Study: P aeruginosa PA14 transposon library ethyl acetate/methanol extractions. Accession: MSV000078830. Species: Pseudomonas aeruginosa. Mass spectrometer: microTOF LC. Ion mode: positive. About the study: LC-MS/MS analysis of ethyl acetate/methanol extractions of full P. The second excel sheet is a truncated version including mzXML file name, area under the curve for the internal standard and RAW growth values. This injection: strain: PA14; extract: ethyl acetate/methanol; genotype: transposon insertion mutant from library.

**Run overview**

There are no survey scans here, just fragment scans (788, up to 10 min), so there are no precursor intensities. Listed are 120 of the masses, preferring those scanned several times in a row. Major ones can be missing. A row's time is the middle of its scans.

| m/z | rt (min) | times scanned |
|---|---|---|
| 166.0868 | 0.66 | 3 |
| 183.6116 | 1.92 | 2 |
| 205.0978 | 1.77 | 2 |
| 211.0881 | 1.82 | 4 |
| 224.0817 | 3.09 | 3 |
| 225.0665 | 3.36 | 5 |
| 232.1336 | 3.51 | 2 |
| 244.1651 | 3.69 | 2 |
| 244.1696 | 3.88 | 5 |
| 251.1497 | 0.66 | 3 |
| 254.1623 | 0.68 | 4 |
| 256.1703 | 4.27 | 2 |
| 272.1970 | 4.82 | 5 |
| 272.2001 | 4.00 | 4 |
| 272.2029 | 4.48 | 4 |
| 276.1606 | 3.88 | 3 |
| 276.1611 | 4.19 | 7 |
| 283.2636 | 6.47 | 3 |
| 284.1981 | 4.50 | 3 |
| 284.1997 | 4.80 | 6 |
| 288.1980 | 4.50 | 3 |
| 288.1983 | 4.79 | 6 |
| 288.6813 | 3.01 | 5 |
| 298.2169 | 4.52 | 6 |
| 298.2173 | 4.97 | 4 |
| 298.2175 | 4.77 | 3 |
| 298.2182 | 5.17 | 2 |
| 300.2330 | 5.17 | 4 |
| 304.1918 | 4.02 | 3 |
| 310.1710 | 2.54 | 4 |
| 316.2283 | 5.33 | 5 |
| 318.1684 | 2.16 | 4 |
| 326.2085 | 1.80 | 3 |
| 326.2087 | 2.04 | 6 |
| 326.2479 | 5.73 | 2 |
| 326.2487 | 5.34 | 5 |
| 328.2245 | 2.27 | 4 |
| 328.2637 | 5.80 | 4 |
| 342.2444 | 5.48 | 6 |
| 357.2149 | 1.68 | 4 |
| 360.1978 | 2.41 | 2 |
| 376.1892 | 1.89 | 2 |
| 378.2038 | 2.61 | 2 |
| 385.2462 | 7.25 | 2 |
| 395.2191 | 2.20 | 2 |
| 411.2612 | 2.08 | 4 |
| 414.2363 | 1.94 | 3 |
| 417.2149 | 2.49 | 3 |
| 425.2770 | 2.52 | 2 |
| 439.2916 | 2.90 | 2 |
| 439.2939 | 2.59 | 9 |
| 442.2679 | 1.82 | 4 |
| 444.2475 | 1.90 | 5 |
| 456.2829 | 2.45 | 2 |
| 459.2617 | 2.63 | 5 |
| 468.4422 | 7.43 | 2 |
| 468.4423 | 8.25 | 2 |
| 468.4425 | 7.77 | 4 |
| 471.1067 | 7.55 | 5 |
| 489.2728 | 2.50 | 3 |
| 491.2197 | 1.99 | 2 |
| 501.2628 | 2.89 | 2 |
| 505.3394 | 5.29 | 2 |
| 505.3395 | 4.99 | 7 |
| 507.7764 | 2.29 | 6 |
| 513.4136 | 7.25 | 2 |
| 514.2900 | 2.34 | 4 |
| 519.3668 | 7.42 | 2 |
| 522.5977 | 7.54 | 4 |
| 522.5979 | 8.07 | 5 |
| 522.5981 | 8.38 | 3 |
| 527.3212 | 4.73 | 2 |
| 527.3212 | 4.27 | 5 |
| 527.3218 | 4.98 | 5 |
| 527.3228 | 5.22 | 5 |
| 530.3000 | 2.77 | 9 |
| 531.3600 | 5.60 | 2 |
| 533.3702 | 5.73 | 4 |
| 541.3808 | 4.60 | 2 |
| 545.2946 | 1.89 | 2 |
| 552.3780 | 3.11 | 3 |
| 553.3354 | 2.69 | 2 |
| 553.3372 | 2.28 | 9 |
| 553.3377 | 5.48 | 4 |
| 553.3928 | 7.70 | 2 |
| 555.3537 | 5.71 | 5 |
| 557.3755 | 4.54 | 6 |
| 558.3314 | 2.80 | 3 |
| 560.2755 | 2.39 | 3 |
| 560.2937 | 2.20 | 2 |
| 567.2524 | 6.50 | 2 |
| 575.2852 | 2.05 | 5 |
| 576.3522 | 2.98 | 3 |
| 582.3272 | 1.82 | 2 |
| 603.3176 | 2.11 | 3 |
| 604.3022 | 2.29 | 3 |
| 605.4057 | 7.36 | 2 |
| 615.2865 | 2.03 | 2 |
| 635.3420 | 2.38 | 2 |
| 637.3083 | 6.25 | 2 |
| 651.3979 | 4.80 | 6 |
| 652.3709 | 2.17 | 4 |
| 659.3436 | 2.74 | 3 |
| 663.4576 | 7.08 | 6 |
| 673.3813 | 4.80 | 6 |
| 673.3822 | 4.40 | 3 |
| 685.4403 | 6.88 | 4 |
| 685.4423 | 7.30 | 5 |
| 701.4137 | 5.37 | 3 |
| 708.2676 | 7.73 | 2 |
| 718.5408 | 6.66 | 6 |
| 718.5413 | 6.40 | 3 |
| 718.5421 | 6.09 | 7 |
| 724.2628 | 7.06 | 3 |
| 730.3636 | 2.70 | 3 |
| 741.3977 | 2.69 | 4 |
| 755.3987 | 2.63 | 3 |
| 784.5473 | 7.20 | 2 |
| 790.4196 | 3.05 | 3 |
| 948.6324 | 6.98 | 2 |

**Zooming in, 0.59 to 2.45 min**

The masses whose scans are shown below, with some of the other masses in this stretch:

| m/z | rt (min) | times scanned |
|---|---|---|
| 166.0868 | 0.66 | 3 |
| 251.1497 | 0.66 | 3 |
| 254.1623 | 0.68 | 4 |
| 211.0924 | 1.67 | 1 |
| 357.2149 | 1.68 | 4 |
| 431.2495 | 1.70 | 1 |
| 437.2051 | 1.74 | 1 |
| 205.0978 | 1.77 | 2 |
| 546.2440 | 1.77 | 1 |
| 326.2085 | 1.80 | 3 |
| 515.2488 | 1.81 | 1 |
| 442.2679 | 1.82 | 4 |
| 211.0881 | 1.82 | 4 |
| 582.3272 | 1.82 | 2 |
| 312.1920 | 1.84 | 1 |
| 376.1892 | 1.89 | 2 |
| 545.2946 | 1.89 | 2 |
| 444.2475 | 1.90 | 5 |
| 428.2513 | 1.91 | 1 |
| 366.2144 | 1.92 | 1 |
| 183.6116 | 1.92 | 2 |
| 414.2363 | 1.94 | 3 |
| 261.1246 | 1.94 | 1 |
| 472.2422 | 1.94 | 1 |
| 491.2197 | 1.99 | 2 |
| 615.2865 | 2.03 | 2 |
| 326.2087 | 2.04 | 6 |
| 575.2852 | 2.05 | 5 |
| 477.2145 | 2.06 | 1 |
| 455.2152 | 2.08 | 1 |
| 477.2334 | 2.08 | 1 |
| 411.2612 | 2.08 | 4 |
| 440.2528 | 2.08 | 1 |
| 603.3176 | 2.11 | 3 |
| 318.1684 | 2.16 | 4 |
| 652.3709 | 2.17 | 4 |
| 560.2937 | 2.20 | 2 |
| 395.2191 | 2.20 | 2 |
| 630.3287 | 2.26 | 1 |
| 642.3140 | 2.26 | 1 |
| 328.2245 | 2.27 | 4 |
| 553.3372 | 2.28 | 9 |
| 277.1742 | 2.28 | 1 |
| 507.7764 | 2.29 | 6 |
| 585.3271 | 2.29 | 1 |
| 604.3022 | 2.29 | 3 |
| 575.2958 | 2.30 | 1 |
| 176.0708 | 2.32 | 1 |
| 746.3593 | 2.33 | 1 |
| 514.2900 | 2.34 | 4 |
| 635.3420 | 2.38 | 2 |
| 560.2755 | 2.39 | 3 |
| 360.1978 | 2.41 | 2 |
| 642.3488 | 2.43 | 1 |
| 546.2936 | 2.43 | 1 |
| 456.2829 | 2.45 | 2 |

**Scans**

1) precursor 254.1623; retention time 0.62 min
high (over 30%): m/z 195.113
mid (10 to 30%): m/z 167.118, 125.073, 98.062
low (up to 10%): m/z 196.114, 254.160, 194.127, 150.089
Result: Tentatively Verpacamide A, NC(N)=NCCCC1NC(=O)C2CCCN2C1=O or a related isomer (C11H19N5O2, [M+H]+). Likely class: Carboxylic acids and derivatives.
Peak formulas, by exact mass:
  98.062: C5H8NO+
  167.118: C9H15N2O+ loss of C2H5N3O
  194.127: C10H16N3O+ loss of CH4N2O
  195.113: C10H15N2O2+ loss of CH5N3
  254.160: precursor

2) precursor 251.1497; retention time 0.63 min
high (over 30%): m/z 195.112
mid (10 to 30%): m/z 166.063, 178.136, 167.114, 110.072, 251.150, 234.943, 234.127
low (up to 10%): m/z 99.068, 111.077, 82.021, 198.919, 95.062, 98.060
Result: Ion C12H19N4O2+, likely [M+H]+ of C12H18N4O2; structure open. Likely class: Carboxylic acids and derivatives. A better scan would help confirm this.
Structure candidates for C12H18N4O2 [M+H]+, most likely first:
  Cyclo(histidyl-leucyl), CC(C)CC1NC(=O)C(Cc2cnc[nH]2)NC1=O: 30%
  none of these: 70%
Peak formulas, by exact mass:
  98.060: C5H8NO+
  110.072: C5H8N3+
  195.112: C10H15N2O2+ loss of C2H4N2
  251.150: precursor

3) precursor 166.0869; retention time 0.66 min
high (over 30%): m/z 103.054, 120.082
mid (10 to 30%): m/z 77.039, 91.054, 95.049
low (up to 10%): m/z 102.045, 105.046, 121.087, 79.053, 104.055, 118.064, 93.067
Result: [M+H]+ of C9H11NO2; best candidate, uncertain: Phenylalanine, NC(Cc1ccccc1)C(=O)O.
Structure candidates for C9H11NO2 [M+H]+, most likely first:
  Phenylalanine, NC(Cc1ccccc1)C(=O)O: 67%
  none of these: 33%
Peak formulas, by exact mass:
  77.039: C6H5+ loss of C3H7NO2
  79.053: C6H7+ loss of C3H5NO2
  91.054: C7H7+ loss of C2H5NO2
  95.049: C6H7O+ loss of C3H5NO
  103.054: C8H7+ loss of CH5NO2
  118.064: C8H8N+ loss of CH4O2
  120.082: C8H10N+ loss of CH2O2

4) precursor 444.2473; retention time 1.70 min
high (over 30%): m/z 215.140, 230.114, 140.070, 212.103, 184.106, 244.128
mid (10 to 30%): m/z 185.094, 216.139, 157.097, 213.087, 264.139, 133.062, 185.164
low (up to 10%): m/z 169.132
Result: Ion C19H34N5O7+, likely [M+H]+ of C19H33N5O7; structure open.
Structure candidates for C19H33N5O7 [M+H]+, most likely first:
  CC(C)C(NC(=O)C1CCCN1C(=O)C(NC(=O)C(N)CCC(N)=O)C(C)O)C(=O)O (in silico): 14%
  CC(C)C(NC(=O)C1CCCN1C(=O)C(CCC(N)=O)NC(=O)C(N)C(C)O)C(=O)O (in silico): 3%
  none of these: 83%
Peak formulas, by exact mass:
  133.062: C4H9N2O3+
  140.070: C7H10NO2+
  157.097: C7H13N2O2+
  169.132: C9H17N2O+
  185.094: C8H13N2O3+
  185.164: C10H21N2O+
  212.103: C9H14N3O3+
  213.087: C9H13N2O4+
  215.140: C10H19N2O3+
  216.139: C14H18NO+
  230.114: C9H16N3O4+

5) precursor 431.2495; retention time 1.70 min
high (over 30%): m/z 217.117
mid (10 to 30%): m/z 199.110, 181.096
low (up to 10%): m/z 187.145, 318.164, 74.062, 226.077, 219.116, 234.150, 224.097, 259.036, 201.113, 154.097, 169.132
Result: Ion C19H35N4O7+, likely [M+H]+ of C19H34N4O7; structure open. Likely class: Polypeptides. A better scan would help confirm this.
Peak formulas, by exact mass:
  154.097: C7H12N3O+
  169.132: C9H17N2O+
  181.096: C9H13N2O2+
  187.145: C9H19N2O2+
  217.117: C9H17N2O4+
  219.116: C17H15+
  234.150: C14H20NO2+
  318.164: C13H24N3O6+

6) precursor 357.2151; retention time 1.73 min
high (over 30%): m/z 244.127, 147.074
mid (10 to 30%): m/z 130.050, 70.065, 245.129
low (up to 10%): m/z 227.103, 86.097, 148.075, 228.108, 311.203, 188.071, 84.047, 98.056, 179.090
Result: Ion C16H29N4O5+, likely [M+H]+ of C16H28N4O5; structure open. A better scan would help confirm this.
Structure candidates for C16H28N4O5 [M+H]+, most likely first:
  Ile-Pro-Gln, CCC(C)C(N)C(=O)N1CCCC1C(=O)NC(CCC(N)=O)C(=O)O: 11%
  Leu-Pro-Gln, CC(C)CC(N)C(=O)N1CCCC1C(=O)NC(CCC(N)=O)C(=O)O: 7%
  none of these: 82%
Peak formulas, by exact mass:
  70.065: C4H8N+
  86.097: C5H12N+
  130.050: C5H8NO3+
  227.103: C10H15N2O4+
  244.127: C10H18N3O4+

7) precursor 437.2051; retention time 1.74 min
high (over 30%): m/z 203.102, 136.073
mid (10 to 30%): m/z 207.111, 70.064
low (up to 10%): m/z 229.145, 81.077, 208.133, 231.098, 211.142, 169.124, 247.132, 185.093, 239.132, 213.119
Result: Ion C20H29N4O7+, likely [M+H]+ of C20H28N4O7; structure open. Likely class: Polypeptides. A better scan would help confirm this.
Structure candidates for C20H28N4O7 [M+H]+, most likely first:
  CC(NC(=O)C(N)Cc1ccc(O)cc1)C(=O)N1CCCC1C(=O)NC(CO)C(=O)O (in silico): 9%
  CC(N)C(=O)NC(Cc1ccc(O)cc1)C(=O)N1CCCC1C(=O)NC(CO)C(=O)O (in silico): 6%
  none of these: 85%
Peak formulas, by exact mass:
  70.064: C4H8N+
  136.073: C3H10N3O3+
  169.124: C10H17O2+
  185.093: C8H13N2O3+
  203.102: C8H15N2O4+
  208.133: C12H18NO2+
  213.119: C5H17N4O5+
  231.098: C9H15N2O5+
  239.132: C14H15N4+
  247.132: C15H19O3+

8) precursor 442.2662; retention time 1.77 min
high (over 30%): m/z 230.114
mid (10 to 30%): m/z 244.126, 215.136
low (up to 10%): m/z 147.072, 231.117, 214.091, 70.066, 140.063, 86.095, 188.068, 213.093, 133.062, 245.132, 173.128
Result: Best ion formula, uncertain: C20H36N5O6+. A better scan would help confirm this.
Structure candidates for C20H35N5O6 [M+H]+, most likely first:
  CCC(C)C(N)C(=O)NC(C(=O)N1CCCC1C(=O)NC(CC(N)=O)C(=O)O)C(C)C (in silico): 7%
  CC(C)CC(N)C(=O)NC(C(=O)N1CCCC1C(=O)NC(CC(N)=O)C(=O)O)C(C)C (in silico): 3%
  none of these: 90%
Peak formulas, by exact mass:
  70.066: C4H8N+
  86.095: C5H12N+
  133.062: C4H9N2O3+
  173.128: C8H17N2O2+
  213.093: C14H13O2+
  230.114: C9H16N3O4+

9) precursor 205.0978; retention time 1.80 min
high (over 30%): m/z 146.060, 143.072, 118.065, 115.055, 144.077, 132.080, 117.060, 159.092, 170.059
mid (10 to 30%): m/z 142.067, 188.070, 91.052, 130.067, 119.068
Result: Ion C11H13N2O2+, likely [M+H]+ of C11H12N2O2; structure open.
Structure candidates for C11H12N2O2 [M+H]+, most likely first:
  Tryptophan, NC(Cc1c[nH]c2ccccc12)C(=O)O: 15%
  none of these: 85%
Peak formulas, by exact mass:
  115.055: C9H7+ loss of C2H6N2O2
  118.065: C8H8N+ loss of C3H5NO2
  130.067: C9H8N+ loss of C2H5NO2
  132.080: C9H10N+ loss of C2H3NO2
  142.067: C10H8N+ loss of CH5NO2
  146.060: C9H8NO+ loss of C2H5NO
  159.092: C10H11N2+ loss of CH2O2
  170.059: C11H8NO+ loss of H2O + NH3
  188.070: C11H10NO2+ loss of NH3

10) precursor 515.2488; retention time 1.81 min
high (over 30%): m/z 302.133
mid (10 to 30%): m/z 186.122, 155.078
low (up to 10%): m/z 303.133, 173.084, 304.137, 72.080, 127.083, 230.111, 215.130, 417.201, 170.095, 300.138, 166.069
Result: Ion C21H35N6O9+, likely [M+H]+ of C21H34N6O9; structure open. A better scan would help confirm this.
Structure candidates for C21H34N6O9 [M+H]+, most likely first:
  CC(C)C(NC(=O)C(N)CC(N)=O)C(=O)N1CCCC1C(=O)NCC(=O)NC(CCC(=O)O)C(=O)O (in silico): 15%
  none of these: 85%
Peak formulas, by exact mass:
  72.080: C4H10N+
  170.095: C12H12N+
  300.138: C9H22N3O8+

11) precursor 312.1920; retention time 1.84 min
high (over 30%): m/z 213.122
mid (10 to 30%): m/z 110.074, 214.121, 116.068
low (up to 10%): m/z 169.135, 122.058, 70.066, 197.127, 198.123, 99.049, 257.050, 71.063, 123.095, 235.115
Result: Tentatively Val-pro-pro, CC(C)C(N)C(=O)N1CCCC1C(=O)N1CCCC1C(=O)O or a related isomer (C15H25N3O4, [M+H]+).
Peak formulas, by exact mass:
  70.066: C4H8N+
  169.135: C9H17N2O+
  197.127: C10H17N2O2+
  198.123: C9H16N3O2+
  213.122: C10H17N2O3+ loss of C5H9NO
  214.121: C14H16NO+

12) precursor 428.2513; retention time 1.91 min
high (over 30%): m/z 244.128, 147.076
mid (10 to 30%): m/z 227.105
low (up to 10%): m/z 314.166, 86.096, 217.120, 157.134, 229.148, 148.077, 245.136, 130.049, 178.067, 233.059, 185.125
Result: Ion C19H34N5O6+, likely [M+H]+ of C19H33N5O6; structure open. Likely class: Polypeptides. A better scan would help confirm this.
Structure candidates for C19H33N5O6 [M+H]+, most likely first:
  CCC(C)C(NC(=O)C(C)N)C(=O)N1CCCC1C(=O)NC(CCC(N)=O)C(=O)O (in silico): 11%
  CC(C)CC(NC(=O)C(C)N)C(=O)N1CCCC1C(=O)NC(CCC(N)=O)C(=O)O (in silico): 7%
  none of these: 82%
Peak formulas, by exact mass:
  86.096: C5H12N+
  130.049: C5H8NO3+
  147.076: C5H11N2O3+
  157.134: C8H17N2O+
  244.128: C10H18N3O4+
  245.136: C12H21O5+

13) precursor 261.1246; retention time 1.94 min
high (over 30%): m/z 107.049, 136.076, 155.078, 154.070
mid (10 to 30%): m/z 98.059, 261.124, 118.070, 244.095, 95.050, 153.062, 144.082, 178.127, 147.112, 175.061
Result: Tentatively cyclo(tyrosyl-prolyl), O=C1NC(Cc2ccc(O)cc2)C(=O)N2CCCC12 or a related isomer (C14H16N2O3, [M+H]+). Likely class: Carboxylic acids and derivatives.
Peak formulas, by exact mass:
  95.050: C6H7O+
  98.059: C5H8NO+
  107.049: C7H7O+
  136.076: C8H10NO+
  144.082: C10H10N+
  244.095: C14H14NO3+ loss of NH3
  261.124: precursor

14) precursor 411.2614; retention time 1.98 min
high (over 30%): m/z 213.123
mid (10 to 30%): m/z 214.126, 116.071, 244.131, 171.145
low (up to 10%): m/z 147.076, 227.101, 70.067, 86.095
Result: Tentatively CC(C)C(N)C(=O)NC(C(=O)N1CCCC1C(=O)N1CCCC1C(=O)O)C(C)C or a related isomer (C20H34N4O5, [M+H]+). Likely class: Polypeptides.
Peak formulas, by exact mass:
  116.071: C5H10NO2+
  147.076: C5H11N2O3+
  213.123: C10H17N2O3+
  227.101: C10H15N2O4+
  244.131: C10H18N3O4+

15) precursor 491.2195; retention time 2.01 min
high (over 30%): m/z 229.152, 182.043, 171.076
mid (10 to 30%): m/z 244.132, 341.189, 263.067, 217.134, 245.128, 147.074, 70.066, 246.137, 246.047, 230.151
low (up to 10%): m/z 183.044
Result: Best ion formula, uncertain: C20H35N4O8S+.
Peak formulas, by exact mass:
  70.066: C4H8N+
  171.076: C7H11N2O3+
  217.134: C13H17N2O+
  230.151: C10H20N3O3+
  245.128: C14H17N2O2+

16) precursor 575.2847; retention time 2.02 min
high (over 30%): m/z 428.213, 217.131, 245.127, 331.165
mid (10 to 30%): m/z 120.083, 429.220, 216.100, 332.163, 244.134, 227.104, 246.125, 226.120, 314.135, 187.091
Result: Tentatively NC(=O)CCC(NC(=O)C1CCCN1C(=O)C1CCCN1C(=O)C(N)Cc1ccccc1)C(=O)NC(CO)C(=O)O or a related isomer (C27H38N6O8, [M+H]+). Likely class: Polypeptides. A better scan would help confirm this.
Peak formulas, by exact mass:
  244.134: C15H18NO2+

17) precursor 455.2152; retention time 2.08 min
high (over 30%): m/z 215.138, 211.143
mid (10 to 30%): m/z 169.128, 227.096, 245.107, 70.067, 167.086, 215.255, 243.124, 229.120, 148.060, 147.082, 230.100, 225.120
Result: Ion C20H31N4O8+, likely [M+H]+ of C20H30N4O8; structure open. A better scan would help confirm this.
Structure candidates for C20H30N4O8 [M+H]+, most likely first:
  CC(C)C(NC(=O)C1CCCN1C(=O)C(CCC(=O)O)NC(=O)C1CCC(=O)N1)C(=O)O (in silico): 13%
  none of these: 87%
Peak formulas, by exact mass:
  70.067: C4H8N+
  147.082: C10H11O+
  148.060: C5H10NO4+
  167.086: C13H11+
  211.143: C11H19N2O2+
  215.138: C10H19N2O3+
  225.120: C6H17N4O5+
  227.096: C5H15N4O6+

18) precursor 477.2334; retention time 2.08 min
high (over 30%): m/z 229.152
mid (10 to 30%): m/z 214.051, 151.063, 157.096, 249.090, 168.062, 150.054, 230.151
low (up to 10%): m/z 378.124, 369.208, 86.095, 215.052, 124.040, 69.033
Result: Ion C20H37N4O7S+, likely [M+H]+ of C20H36N4O7S; structure open.
Peak formulas, by exact mass:
  69.033: C4H5O+
  86.095: C5H12N+
  124.040: C6H6NO2+
  150.054: C8H8NO2+
  157.096: C7H13N2O2+
  168.062: C3H10N3O5+
  229.152: C11H21N2O3+

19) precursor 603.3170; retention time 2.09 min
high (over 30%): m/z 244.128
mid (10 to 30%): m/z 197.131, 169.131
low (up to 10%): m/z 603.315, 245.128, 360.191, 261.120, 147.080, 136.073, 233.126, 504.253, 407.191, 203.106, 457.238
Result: Likely CC(C)C(N)C(=O)N1CCCC1C(=O)NC(Cc1ccc(O)cc1)C(=O)N1CCCC1C(=O)NC(CCC(N)=O)C(=O)O or a close isomer (C29H42N6O8, [M+H]+). Likely class: Polypeptides.
Peak formulas, by exact mass:
  147.080: C10H11O+
  261.120: C9H17N4O5+
  603.315: precursor

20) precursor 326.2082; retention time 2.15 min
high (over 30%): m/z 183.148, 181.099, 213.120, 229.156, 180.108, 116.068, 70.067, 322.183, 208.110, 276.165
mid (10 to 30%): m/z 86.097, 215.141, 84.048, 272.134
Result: Best ion formula, uncertain: C16H28N3O4+. A better scan would help confirm this. Some main peaks are unassigned, so the spectrum may be mixed.

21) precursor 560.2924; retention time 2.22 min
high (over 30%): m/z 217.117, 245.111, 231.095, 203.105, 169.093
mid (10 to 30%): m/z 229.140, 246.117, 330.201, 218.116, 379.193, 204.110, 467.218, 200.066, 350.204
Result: Ion C24H42N5O10+, likely [M+H]+ of C24H41N5O10; structure open. Likely class: Polypeptides. A better scan would help confirm this.
Structure candidates for C24H41N5O10 [M+H]+, most likely first:
  CCC(C)C(NC(=O)C(CCC(=O)O)NC(=O)C(N)C(C)O)C(=O)N1CCCC1C(=O)NC(C(=O)O)C(C)O (in silico): 11%
  CC(C)CC(NC(=O)C(CCC(=O)O)NC(=O)C(N)C(C)O)C(=O)N1CCCC1C(=O)NC(C(=O)O)C(C)O (in silico): 7%
  none of these: 82%
Peak formulas, by exact mass:
  200.066: C7H10N3O4+
  467.218: C21H31N4O8+

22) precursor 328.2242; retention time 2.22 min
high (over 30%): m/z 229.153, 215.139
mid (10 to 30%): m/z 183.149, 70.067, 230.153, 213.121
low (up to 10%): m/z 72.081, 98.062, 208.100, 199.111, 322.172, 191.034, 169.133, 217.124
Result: Ion C16H30N3O4+, likely [M+H]+ of C16H29N3O4; structure open. Likely class: Carboxylic acids and derivatives.
Structure candidates for C16H29N3O4 [M+H]+, most likely first:
  Diprotin B, CC(C)CC(NC(=O)C1CCCN1C(=O)C(N)C(C)C)C(=O)O: 21%
  CCC(C)C(NC(=O)C1CCCN1C(=O)C(N)C(C)C)C(=O)O: 19%
  Ile-Pro-Val, CCC(C)C(N)C(=O)N1CCCC1C(=O)NC(C(=O)O)C(C)C: 6%
  none of these: 54%
Peak formulas, by exact mass:
  72.081: C4H10N+
  169.133: C9H17N2O+
  183.149: C10H19N2O+
  199.111: C14H15O+
  213.121: C10H17N2O3+
  215.139: C10H19N2O3+
  217.124: C14H17O2+
  229.153: C11H21N2O3+ loss of C5H9NO
  230.153: C15H20NO+

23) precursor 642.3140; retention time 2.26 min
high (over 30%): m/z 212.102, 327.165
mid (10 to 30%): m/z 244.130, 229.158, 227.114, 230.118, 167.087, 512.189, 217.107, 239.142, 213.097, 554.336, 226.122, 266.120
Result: Ion C27H44N7O11+, likely [M+H]+ of C27H43N7O11; structure open. A better scan would help confirm this.
Peak formulas, by exact mass:
  212.102: C9H14N3O3+
  226.122: C15H16NO+
  229.158: C16H21O+
  512.189: C22H30N3O11+

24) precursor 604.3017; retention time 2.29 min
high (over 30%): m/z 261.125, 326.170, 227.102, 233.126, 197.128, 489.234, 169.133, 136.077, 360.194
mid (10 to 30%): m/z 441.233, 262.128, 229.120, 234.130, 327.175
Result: Likely beta-casochemotide-1, CC(C)C(NC(=O)C1CCCN1C(=O)C(N)Cc1ccc(O)cc1)C(=O)NC(CCC(=O)O)C(=O)N1CCCC1C(=O)O or a close isomer (C29H41N5O9, [M+H]+). Likely class: Polypeptides.
Peak formulas, by exact mass:
  136.077: C8H10NO+
  169.133: C9H17N2O+
  197.128: C10H17N2O2+
  227.102: C10H15N2O4+
  489.234: C24H33N4O7+

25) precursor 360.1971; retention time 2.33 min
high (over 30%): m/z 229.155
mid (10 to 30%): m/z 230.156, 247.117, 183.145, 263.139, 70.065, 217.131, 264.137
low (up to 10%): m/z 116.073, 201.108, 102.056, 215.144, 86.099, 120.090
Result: Best ion formula, uncertain: C16H30N3O4S+.
Structure candidates for C16H29N3O4S [M+H]+, most likely first:
  Met-Pro-Ile, CCC(C)C(NC(=O)C1CCCN1C(=O)C(N)CCSC)C(=O)O: 38%
  Met-Pro-Leu, CSCCC(N)C(=O)N1CCCC1C(=O)NC(CC(C)C)C(=O)O: 4%
  none of these: 58%
Peak formulas, by exact mass:
  70.065: C4H8N+
  102.056: C4H8NO2+
  215.144: C15H19O+
  229.155: C11H21N2O3+
  247.117: C15H19OS+

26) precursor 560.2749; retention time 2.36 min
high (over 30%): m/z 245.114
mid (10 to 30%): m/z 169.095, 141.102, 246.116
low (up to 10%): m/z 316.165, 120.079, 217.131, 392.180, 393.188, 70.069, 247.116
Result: Likely CC(N)C(=O)N1CCCC1C(=O)NC(Cc1ccccc1)C(=O)N1CCCC1C(=O)NC(CCC(=O)O)C(=O)O or a close isomer (C27H37N5O8, [M+H]+). Likely class: Polypeptides.
Peak formulas, by exact mass:
  141.102: C7H13N2O+
  217.131: C8H17N4O3+
  245.114: C10H17N2O5+

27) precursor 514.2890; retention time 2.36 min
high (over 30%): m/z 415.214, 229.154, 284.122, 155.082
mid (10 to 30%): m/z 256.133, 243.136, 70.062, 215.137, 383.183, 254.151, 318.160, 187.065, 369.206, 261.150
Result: Ion C23H40N5O8+, likely [M+H]+ of C23H39N5O8; structure open. A better scan would help confirm this.
Peak formulas, by exact mass:
  155.082: C7H11N2O2+
  229.154: C11H21N2O3+
  254.151: C12H20N3O3+
  256.133: C16H18NO2+
  261.150: C16H21O3+
  318.160: C8H24N5O8+
  383.183: C18H27N2O7+
  415.214: C18H31N4O7+ loss of C5H9NO

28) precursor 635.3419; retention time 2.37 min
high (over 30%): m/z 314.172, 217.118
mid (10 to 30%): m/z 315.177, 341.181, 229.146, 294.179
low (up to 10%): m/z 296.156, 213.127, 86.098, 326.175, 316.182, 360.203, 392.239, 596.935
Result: Best ion formula, uncertain: C30H47N6O9+. This ion alone may not settle the call.
Peak formulas, by exact mass:
  86.098: C5H12N+
  213.127: C15H17O+
  229.146: C13H17N4+
  296.156: C9H22N5O6+
  326.175: C20H24NO3+

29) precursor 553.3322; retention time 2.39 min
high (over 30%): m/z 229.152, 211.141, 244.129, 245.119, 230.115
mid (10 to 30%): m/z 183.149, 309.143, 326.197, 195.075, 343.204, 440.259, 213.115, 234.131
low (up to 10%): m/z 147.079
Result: Ion C26H45N6O7+, likely [M+H]+ of C26H44N6O7; structure open. A better scan would help confirm this.
Peak formulas, by exact mass:
  147.079: C10H11O+
  183.149: C10H19N2O+
  211.141: C6H19N4O4+
  229.152: C11H21N2O3+
  234.131: C10H20NO5+
  244.129: C10H18N3O4+
  326.197: C17H28NO5+

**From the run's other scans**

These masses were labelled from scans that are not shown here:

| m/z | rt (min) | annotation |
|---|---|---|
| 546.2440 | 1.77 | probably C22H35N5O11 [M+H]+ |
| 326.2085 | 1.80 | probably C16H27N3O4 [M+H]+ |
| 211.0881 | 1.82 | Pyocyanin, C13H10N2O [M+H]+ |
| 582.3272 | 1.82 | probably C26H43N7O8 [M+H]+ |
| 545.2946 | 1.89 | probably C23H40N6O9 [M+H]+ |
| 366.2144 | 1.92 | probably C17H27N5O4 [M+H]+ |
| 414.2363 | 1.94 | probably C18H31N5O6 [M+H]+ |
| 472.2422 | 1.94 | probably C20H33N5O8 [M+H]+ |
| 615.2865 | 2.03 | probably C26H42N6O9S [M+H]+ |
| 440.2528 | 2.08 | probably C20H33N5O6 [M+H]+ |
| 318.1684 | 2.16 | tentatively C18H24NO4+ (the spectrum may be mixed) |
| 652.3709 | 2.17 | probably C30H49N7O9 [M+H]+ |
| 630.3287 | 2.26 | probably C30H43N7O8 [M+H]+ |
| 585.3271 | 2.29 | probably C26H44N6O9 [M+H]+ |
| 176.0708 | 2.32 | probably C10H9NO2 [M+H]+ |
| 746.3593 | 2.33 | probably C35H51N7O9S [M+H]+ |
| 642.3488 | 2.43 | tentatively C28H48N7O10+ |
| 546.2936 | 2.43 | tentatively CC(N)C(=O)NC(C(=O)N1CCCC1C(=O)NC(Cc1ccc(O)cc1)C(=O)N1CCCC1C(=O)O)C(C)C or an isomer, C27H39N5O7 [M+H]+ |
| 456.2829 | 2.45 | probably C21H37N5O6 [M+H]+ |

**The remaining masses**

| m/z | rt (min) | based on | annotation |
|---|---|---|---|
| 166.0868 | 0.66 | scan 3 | tentatively Phenylalanine, C9H11NO2 [M+H]+ |
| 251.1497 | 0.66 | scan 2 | probably C12H18N4O2 [M+H]+ |
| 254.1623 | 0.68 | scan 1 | tentatively Verpacamide A or an isomer, C11H19N5O2 [M+H]+ |
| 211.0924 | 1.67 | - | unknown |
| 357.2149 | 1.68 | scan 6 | probably C16H28N4O5 [M+H]+ |
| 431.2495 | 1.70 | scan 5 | probably C19H34N4O7 [M+H]+ |
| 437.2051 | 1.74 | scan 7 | probably C20H28N4O7 [M+H]+ |
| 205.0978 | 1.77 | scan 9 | probably C11H12N2O2 [M+H]+ |
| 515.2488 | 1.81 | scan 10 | probably C21H34N6O9 [M+H]+ |
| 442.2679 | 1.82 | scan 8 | tentatively C20H36N5O6+ |
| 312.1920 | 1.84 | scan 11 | tentatively Val-pro-pro or an isomer, C15H25N3O4 [M+H]+ |
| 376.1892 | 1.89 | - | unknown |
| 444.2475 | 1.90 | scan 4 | probably C19H33N5O7 [M+H]+ |
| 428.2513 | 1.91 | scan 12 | probably C19H33N5O6 [M+H]+ |
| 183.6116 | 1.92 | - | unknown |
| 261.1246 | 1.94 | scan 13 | tentatively cyclo(tyrosyl-prolyl) or an isomer, C14H16N2O3 [M+H]+ |
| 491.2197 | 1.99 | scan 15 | tentatively C20H35N4O8S+ |
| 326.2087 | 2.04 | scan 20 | tentatively C16H28N3O4+ (the spectrum may be mixed) |
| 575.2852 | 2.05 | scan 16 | tentatively NC(=O)CCC(NC(=O)C1CCCN1C(=O)C1CCCN1C(=O)C(N)Cc1ccccc1)C(=O)NC(CO)C(=O)O or an isomer, C27H38N6O8 [M+H]+ |
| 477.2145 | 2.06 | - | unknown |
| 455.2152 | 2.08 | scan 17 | probably C20H30N4O8 [M+H]+ |
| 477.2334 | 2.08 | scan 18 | probably C20H36N4O7S [M+H]+ |
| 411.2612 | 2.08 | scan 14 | tentatively CC(C)C(N)C(=O)NC(C(=O)N1CCCC1C(=O)N1CCCC1C(=O)O)C(C)C or an isomer, C20H34N4O5 [M+H]+ |
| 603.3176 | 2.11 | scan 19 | likely CC(C)C(N)C(=O)N1CCCC1C(=O)NC(Cc1ccc(O)cc1)C(=O)N1CCCC1C(=O)NC(CCC(N)=O)C(=O)O or an isomer, C29H42N6O8 [M+H]+ |
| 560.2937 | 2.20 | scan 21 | probably C24H41N5O10 [M+H]+ |
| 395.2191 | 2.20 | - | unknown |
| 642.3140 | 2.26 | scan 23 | probably C27H43N7O11 [M+H]+ |
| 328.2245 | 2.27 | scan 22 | probably C16H29N3O4 [M+H]+ |
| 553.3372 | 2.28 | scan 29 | probably C26H44N6O7 [M+H]+ |
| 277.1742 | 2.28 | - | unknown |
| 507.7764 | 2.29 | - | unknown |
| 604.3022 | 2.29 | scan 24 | likely beta-casochemotide-1 or an isomer, C29H41N5O9 [M+H]+ |
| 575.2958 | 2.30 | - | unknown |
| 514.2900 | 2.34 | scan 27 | probably C23H39N5O8 [M+H]+ |
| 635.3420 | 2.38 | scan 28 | tentatively C30H47N6O9+ |
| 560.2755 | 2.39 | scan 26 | likely CC(N)C(=O)N1CCCC1C(=O)NC(Cc1ccccc1)C(=O)N1CCCC1C(=O)NC(CCC(=O)O)C(=O)O or an isomer, C27H37N5O8 [M+H]+ |
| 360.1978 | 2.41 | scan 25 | tentatively C16H30N3O4S+ |